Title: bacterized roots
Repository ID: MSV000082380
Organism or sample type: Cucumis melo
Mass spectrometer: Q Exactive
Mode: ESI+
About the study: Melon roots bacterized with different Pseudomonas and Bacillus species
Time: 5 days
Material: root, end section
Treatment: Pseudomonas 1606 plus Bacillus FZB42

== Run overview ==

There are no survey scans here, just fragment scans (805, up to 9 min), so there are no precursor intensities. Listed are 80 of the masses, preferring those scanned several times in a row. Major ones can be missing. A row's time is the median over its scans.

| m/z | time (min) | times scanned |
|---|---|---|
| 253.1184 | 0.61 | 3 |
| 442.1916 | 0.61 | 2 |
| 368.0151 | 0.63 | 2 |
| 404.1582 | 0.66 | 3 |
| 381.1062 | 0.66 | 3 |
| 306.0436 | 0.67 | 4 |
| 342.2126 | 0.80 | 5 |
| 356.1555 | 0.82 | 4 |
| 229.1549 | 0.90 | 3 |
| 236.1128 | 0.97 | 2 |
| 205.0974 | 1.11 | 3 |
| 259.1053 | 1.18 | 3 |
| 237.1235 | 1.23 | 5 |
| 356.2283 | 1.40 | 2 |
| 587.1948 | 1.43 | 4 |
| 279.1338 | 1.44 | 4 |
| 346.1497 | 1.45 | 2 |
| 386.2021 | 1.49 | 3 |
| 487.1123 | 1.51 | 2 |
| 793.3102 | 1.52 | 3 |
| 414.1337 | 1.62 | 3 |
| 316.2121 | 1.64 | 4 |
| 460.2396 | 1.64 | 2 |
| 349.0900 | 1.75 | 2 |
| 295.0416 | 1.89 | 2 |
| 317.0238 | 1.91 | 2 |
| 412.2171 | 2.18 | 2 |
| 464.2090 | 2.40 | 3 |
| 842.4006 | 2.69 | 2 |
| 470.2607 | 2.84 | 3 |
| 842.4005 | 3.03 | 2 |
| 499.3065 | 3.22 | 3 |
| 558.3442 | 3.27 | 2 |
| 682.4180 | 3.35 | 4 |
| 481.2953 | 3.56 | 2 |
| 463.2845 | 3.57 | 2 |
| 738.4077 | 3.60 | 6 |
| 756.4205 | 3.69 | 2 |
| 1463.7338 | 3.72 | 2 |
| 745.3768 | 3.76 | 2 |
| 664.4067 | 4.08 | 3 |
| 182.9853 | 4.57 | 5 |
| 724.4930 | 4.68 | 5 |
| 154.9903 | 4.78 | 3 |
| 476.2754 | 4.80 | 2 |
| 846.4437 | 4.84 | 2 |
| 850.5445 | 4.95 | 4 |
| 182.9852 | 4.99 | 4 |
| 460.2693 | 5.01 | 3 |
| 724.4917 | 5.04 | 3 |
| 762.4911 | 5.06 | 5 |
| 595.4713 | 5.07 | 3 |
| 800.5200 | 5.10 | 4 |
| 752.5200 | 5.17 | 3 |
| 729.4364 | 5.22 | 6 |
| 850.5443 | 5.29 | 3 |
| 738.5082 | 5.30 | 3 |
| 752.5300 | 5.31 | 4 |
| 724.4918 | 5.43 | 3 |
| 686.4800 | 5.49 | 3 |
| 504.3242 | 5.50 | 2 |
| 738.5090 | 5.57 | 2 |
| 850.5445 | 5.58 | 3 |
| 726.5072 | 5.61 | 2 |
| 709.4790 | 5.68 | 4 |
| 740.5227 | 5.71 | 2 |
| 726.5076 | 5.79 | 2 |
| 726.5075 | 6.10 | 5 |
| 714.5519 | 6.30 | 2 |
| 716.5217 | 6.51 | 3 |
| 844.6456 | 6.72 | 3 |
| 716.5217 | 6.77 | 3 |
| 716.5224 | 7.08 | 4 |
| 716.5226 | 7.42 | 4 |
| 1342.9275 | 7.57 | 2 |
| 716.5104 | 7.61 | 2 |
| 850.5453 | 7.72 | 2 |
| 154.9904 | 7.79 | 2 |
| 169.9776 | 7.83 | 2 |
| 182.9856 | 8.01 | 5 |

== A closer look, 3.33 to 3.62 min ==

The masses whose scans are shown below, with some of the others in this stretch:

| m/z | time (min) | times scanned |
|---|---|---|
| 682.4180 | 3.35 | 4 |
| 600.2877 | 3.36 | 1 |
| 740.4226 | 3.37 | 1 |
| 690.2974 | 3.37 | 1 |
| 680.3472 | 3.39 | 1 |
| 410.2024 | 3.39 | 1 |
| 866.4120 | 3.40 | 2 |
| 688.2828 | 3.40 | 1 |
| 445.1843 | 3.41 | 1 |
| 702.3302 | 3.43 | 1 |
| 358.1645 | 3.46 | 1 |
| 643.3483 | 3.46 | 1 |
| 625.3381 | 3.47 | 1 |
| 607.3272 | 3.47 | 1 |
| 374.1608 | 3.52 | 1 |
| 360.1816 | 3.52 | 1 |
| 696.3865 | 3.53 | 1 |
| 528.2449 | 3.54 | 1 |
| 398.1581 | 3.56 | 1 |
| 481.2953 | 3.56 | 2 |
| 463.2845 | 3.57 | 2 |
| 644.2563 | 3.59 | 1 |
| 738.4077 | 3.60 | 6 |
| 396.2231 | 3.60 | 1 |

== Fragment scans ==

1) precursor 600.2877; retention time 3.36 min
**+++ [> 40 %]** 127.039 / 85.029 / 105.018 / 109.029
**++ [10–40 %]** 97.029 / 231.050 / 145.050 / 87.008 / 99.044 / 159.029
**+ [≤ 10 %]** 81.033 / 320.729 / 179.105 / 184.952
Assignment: C25H46NO15+; most likely C25H42O15 as [M+NH4]+. No structure assigned.
Assigned peaks:
- 81.033: C5H5O+
- 85.029: C4H5O2+
- 87.008: C3H3O3+
- 97.029: C5H5O2+
- 99.044: C5H7O2+
- 105.018: C3H5O4+
- 109.029: C6H5O2+
- 127.039: C6H7O3+
- 145.050: C6H9O4+
- 159.029: C6H7O5+
- 231.050: C9H11O7+

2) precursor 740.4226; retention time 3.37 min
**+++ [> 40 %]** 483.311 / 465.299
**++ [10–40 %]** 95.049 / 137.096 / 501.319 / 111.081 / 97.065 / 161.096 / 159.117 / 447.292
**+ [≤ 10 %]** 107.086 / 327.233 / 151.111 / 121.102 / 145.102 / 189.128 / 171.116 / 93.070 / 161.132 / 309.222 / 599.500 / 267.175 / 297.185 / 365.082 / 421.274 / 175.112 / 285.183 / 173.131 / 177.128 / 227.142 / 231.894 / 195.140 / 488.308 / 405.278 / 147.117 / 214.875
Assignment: C38H62NO13+; most likely C38H58O13 as [M+NH4]+. No structure assigned. Likely class: Steroids and steroid derivatives.
Assigned peaks:
- 93.070: C7H9+
- 95.049: C6H7O+
- 97.065: C6H9O+
- 107.086: C8H11+
- 111.081: C7H11O+
- 121.102: C9H13+
- 137.096: C9H13O+
- 145.102: C11H13+
- 147.117: C11H15+
- 151.111: C10H15O+
- 159.117: C12H15+
- 161.096: C11H13O+
- 161.132: C12H17+
- 171.116: C13H15+
- 175.112: C12H15O+
- 177.128: C12H17O+
- 189.128: C13H17O+
- 227.142: C16H19O+
- 267.175: C19H23O+
- 297.185: C20H25O2+
- 309.222: C22H29O+
- 327.233: C22H31O2+
- 405.278: C28H37O2+
- 483.311: C30H43O5+
Structure candidates for C38H58O13 [M+NH4]+, most likely first:
- CC(=O)OC(C)(C)C=CC(=O)C(C)(O)C1C(O)CC2(C)C3CC=C4C(CC(OC5OC(CO)C(O)C(O)C5O)C(O)C4(C)C)C3(C)C(=O)CC12C (0.20)
- something else (0.80)

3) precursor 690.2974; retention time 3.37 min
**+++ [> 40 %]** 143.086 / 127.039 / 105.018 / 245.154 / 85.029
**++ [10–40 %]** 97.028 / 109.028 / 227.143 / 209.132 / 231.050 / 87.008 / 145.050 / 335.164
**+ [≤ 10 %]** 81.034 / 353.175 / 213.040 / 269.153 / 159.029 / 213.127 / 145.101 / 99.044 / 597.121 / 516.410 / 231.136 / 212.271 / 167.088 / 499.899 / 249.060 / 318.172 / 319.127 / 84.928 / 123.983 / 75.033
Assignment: Ion formula probably C31H48NO16+.
Assigned peaks:
- 81.034: C5H5O+
- 85.029: C4H5O2+
- 87.008: C3H3O3+
- 97.028: C5H5O2+
- 99.044: C5H7O2+
- 105.018: C3H5O4+
- 109.028: C6H5O2+
- 127.039: C6H7O3+
- 143.086: C11H11+
- 145.050: C6H9O4+
- 145.101: C11H13+
- 159.029: C6H7O5+
- 209.132: C16H17+
- 213.040: C9H9O6+
- 213.127: C15H17O+
- 227.143: C16H19O+
- 231.050: C9H11O7+
- 245.154: C16H21O2+
- 269.153: C18H21O2+
- 335.164: C22H23O3+
- 353.175: C22H25O4+

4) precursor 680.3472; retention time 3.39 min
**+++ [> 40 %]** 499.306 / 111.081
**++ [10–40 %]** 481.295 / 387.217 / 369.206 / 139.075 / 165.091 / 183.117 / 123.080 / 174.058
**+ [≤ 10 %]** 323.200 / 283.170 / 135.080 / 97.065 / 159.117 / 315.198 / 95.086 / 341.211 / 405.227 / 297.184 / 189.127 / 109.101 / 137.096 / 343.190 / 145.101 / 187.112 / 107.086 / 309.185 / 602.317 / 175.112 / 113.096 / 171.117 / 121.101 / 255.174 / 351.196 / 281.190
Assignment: By mass alone: 159.117 C12H15+, 137.096 C9H13O+, 135.080 C9H11O+, 123.080 C8H11O+, 111.081 C7H11O+, 109.101 C8H13+, 97.065 C6H9O+, 95.086 C7H11+.

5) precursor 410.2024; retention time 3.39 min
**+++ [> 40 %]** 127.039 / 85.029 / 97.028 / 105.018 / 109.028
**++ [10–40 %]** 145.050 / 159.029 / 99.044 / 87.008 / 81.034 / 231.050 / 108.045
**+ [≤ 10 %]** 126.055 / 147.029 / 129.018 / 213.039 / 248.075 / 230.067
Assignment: C17H32NO10+; most likely C17H28O10 as [M+NH4]+. No structure assigned.
Assigned peaks:
- 81.034: C5H5O+
- 85.029: C4H5O2+
- 87.008: C3H3O3+
- 97.028: C5H5O2+
- 99.044: C5H7O2+
- 105.018: C3H5O4+
- 109.028: C6H5O2+
- 127.039: C6H7O3+
- 145.050: C6H9O4+
- 147.029: C5H7O5+
- 159.029: C6H7O5+
Structure candidates for C17H28O10 [M+NH4]+, most likely first:
- CCCCCCCC(=O)OC1OC(COC(=O)CC(=O)O)C(O)C(O)C1O (in silico) (0.19)
- something else (0.81)

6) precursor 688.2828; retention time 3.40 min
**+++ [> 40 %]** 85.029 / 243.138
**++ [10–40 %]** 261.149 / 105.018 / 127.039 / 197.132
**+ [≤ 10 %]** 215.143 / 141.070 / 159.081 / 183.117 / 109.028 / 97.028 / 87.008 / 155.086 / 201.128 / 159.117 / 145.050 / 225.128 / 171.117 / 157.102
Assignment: C31H46NO16+; most likely C31H42O16 as [M+NH4]+. No structure assigned.
Assigned peaks:
- 85.029: C4H5O2+
- 87.008: C3H3O3+
- 97.028: C5H5O2+
- 105.018: C3H5O4+
- 109.028: C6H5O2+
- 127.039: C6H7O3+
- 141.070: C11H9+
- 145.050: C6H9O4+
- 155.086: C12H11+
- 159.081: C11H11O+
- 159.117: C12H15+
- 183.117: C14H15+
- 197.132: C15H17+
- 201.128: C14H17O+
- 215.143: C15H19O+
- 225.128: C16H17O+
- 243.138: C16H19O2+
- 261.149: C16H21O3+

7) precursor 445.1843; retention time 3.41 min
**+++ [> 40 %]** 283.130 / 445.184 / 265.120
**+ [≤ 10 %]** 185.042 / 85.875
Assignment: The ion is C22H30NaO8+.
Assigned peaks:
- 185.042: C6H10NaO5+
- 265.120: C16H18NaO2+
- 283.130: C16H20NaO3+
- 445.184: precursor

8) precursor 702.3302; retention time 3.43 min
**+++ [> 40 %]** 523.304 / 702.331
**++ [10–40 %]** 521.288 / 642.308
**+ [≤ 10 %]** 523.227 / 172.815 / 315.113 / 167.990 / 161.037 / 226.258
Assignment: Ion formula probably C35H53NNaO10S+.
Assigned peaks:
- 521.288: C30H42NaO6+
- 523.304: C30H44NaO6+
- 642.308: C33H49NNaO8S+ (C2H4O2 lost)
- 702.331: precursor

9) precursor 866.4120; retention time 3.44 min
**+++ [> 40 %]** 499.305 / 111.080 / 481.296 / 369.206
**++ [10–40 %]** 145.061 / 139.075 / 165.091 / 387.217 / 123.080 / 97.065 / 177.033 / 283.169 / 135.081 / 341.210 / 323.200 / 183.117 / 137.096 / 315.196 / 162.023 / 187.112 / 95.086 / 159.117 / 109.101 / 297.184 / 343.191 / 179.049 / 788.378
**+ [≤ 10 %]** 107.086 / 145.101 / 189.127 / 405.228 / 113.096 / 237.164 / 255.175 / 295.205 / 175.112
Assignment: Ion formula probably C42H64N3O14S+.
Assigned peaks:
- 95.086: C7H11+
- 97.065: C6H9O+
- 107.086: C8H11+
- 109.101: C8H13+
- 111.080: C7H11O+
- 113.096: C7H13O+
- 123.080: C8H11O+
- 135.081: C9H11O+
- 137.096: C9H13O+
- 139.075: C8H11O2+
- 145.061: C5H9N2O3+
- 145.101: C11H13+
- 159.117: C12H15+
- 162.023: C5H8NO3S+
- 165.091: C10H13O2+
- 175.112: C12H15O+
- 183.117: C14H15+
- 187.112: C13H15O+
- 189.127: C13H17O+
- 237.164: C18H21+
- 255.175: C18H23O+
- 315.196: C20H27O3+
- 341.210: C14H33N2O5S+
- 343.191: C21H27O4+
- 405.228: C23H33O6+
- 788.378: C40H58N3O11S+ (C2H6O3 lost)
Structure candidates for C42H63N3O14S [M+H]+, most likely first:
- CC(=O)OC(C)(C)C(CC(=O)C(C)(O)C1C(O)CC2(C)C3CC=C4C(CC(O)C(=O)C4(C)C)C3(C)C(=O)CC12C)SCC(NC(=O)CCC(N)C(=O)O)C(=O)NCC(=O)O (in silico) (0.15)
- something else (0.85)

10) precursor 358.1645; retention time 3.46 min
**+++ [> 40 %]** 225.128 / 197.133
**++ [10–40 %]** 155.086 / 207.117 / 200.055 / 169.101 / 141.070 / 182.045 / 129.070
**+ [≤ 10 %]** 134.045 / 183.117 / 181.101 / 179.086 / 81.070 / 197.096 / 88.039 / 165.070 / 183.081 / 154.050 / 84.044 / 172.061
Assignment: Ion formula probably C20H24NO5+.
Assigned peaks:
- 81.070: C6H9+
- 88.039: C3H6NO2+
- 129.070: C10H9+
- 134.045: C4H8NO4+
- 141.070: C11H9+
- 155.086: C12H11+
- 165.070: C13H9+
- 169.101: C13H13+
- 179.086: C14H11+
- 181.101: C14H13+
- 182.045: C8H8NO4+
- 183.117: C14H15+
- 197.096: C14H13O+
- 197.133: C15H17+
- 200.055: C8H10NO5+
- 207.117: C16H15+
- 225.128: C16H17O+

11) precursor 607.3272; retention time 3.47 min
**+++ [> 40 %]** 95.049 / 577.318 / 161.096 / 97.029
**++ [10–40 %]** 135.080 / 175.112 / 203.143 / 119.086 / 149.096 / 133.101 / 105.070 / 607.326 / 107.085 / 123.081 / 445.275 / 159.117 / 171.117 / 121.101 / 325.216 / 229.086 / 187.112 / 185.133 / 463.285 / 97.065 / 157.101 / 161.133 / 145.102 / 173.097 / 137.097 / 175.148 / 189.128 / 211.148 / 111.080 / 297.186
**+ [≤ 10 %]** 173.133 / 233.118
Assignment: Ion formula probably C36H47O8+. Another ion of the same compound would help confirm this.
Assigned peaks:
- 95.049: C6H7O+
- 97.029: C5H5O2+
- 97.065: C6H9O+
- 105.070: C8H9+
- 107.085: C8H11+
- 111.080: C7H11O+
- 119.086: C9H11+
- 121.101: C9H13+
- 123.081: C8H11O+
- 133.101: C10H13+
- 135.080: C9H11O+
- 137.097: C9H13O+
- 145.102: C11H13+
- 149.096: C10H13O+
- 157.101: C12H13+
- 159.117: C12H15+
- 161.096: C11H13O+
- 161.133: C12H17+
- 171.117: C13H15+
- 173.097: C12H13O+
- 173.133: C13H17+
- 175.112: C12H15O+
- 175.148: C13H19+
- 185.133: C14H17+
- 187.112: C13H15O+
- 189.128: C13H17O+
- 203.143: C14H19O+
- 211.148: C16H19+
- 229.086: C14H13O3+
- 233.118: C14H17O3+
- 325.216: C22H29O2+
- 445.275: C30H37O3+
- 463.285: C30H39O4+
- 607.326: precursor

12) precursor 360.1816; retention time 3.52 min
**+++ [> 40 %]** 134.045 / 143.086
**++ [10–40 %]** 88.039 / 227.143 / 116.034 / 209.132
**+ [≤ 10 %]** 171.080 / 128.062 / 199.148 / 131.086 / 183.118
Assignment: Tentative formulas, best first: C20H26NO5+ 0.61. Assuming C20H26NO5+: assigned ions: 227.143 C16H19O+, 209.132 C16H17+, 171.080 C12H11O+, 143.086 C11H11+.

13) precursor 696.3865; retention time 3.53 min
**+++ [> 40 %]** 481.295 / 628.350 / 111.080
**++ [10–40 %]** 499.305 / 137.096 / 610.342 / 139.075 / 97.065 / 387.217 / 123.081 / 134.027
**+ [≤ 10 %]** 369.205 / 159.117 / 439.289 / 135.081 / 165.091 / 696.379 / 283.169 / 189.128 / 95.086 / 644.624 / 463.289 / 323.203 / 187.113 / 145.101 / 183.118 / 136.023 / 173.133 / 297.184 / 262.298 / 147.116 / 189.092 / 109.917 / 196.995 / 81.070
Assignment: By mass alone: 165.091 C10H13O2+, 159.117 C12H15+, 139.075 C8H11O2+, 137.096 C9H13O+, 135.081 C9H11O+, 123.081 C8H11O+, 111.080 C7H11O+, 97.065 C6H9O+, 95.086 C7H11+.

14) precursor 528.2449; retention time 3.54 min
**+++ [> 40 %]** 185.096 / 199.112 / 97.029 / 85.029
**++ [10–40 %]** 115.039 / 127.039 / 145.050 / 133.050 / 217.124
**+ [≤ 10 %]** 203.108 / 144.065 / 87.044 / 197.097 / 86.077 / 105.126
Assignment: Ion formula probably C25H38NO11+.
Assigned peaks:
- 85.029: C4H5O2+
- 87.044: C4H7O2+
- 97.029: C5H5O2+
- 115.039: C5H7O3+
- 127.039: C6H7O3+
- 133.050: C5H9O4+
- 145.050: C6H9O4+
- 185.096: C13H13O+
- 197.097: C14H13O+
- 199.112: C14H15O+

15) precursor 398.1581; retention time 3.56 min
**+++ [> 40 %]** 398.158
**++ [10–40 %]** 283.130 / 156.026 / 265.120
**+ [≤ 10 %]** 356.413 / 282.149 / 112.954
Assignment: Ion formula probably C20H25NNaO6+.
Assigned peaks:
- 156.026: C4H7NNaO4+
- 265.120: C16H18NaO2+
- 282.149: C18H20NO2+
- 283.130: C16H20NaO3+
- 398.158: precursor

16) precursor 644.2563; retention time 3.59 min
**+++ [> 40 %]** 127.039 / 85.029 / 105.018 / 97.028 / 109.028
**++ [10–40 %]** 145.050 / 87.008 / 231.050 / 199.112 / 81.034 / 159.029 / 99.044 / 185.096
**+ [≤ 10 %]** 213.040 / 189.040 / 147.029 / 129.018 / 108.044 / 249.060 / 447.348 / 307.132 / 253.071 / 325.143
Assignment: C29H42NO15+; most likely C29H38O15 as [M+NH4]+. No structure assigned.
Assigned peaks:
- 81.034: C5H5O+
- 85.029: C4H5O2+
- 87.008: C3H3O3+
- 97.028: C5H5O2+
- 99.044: C5H7O2+
- 105.018: C3H5O4+
- 109.028: C6H5O2+
- 127.039: C6H7O3+
- 145.050: C6H9O4+
- 147.029: C5H7O5+
- 159.029: C6H7O5+
- 185.096: C13H13O+
- 189.040: C7H9O6+
- 199.112: C14H15O+
- 213.040: C9H9O6+
- 231.050: C9H11O7+

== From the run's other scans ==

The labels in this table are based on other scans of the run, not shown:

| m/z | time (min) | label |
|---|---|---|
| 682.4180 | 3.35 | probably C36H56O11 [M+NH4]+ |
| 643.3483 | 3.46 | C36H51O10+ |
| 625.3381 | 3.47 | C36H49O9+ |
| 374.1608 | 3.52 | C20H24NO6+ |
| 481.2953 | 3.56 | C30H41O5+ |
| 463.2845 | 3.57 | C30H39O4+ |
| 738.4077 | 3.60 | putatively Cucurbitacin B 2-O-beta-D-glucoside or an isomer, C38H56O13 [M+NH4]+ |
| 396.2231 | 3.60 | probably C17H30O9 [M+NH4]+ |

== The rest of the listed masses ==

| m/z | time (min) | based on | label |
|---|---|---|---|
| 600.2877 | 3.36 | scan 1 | probably C25H42O15 [M+NH4]+ |
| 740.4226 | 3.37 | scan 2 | probably C38H58O13 [M+NH4]+ |
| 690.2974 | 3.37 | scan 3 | tentatively C31H48NO16+ |
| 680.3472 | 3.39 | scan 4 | not assigned |
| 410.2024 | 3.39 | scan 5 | probably C17H28O10 [M+NH4]+ |
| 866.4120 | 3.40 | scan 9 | tentatively C42H64N3O14S+ |
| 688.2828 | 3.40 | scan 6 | probably C31H42O16 [M+NH4]+ |
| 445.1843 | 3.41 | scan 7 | C22H30NaO8+ |
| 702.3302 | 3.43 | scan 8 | tentatively C35H53NNaO10S+ |
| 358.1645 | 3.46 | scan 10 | tentatively C20H24NO5+ |
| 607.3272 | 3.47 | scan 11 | tentatively C36H47O8+ |
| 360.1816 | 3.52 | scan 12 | not assigned |
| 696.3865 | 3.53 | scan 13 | not assigned |
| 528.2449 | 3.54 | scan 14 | tentatively C25H38NO11+ |
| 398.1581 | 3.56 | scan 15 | tentatively C20H25NNaO6+ |
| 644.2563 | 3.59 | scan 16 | probably C29H38O15 [M+NH4]+ |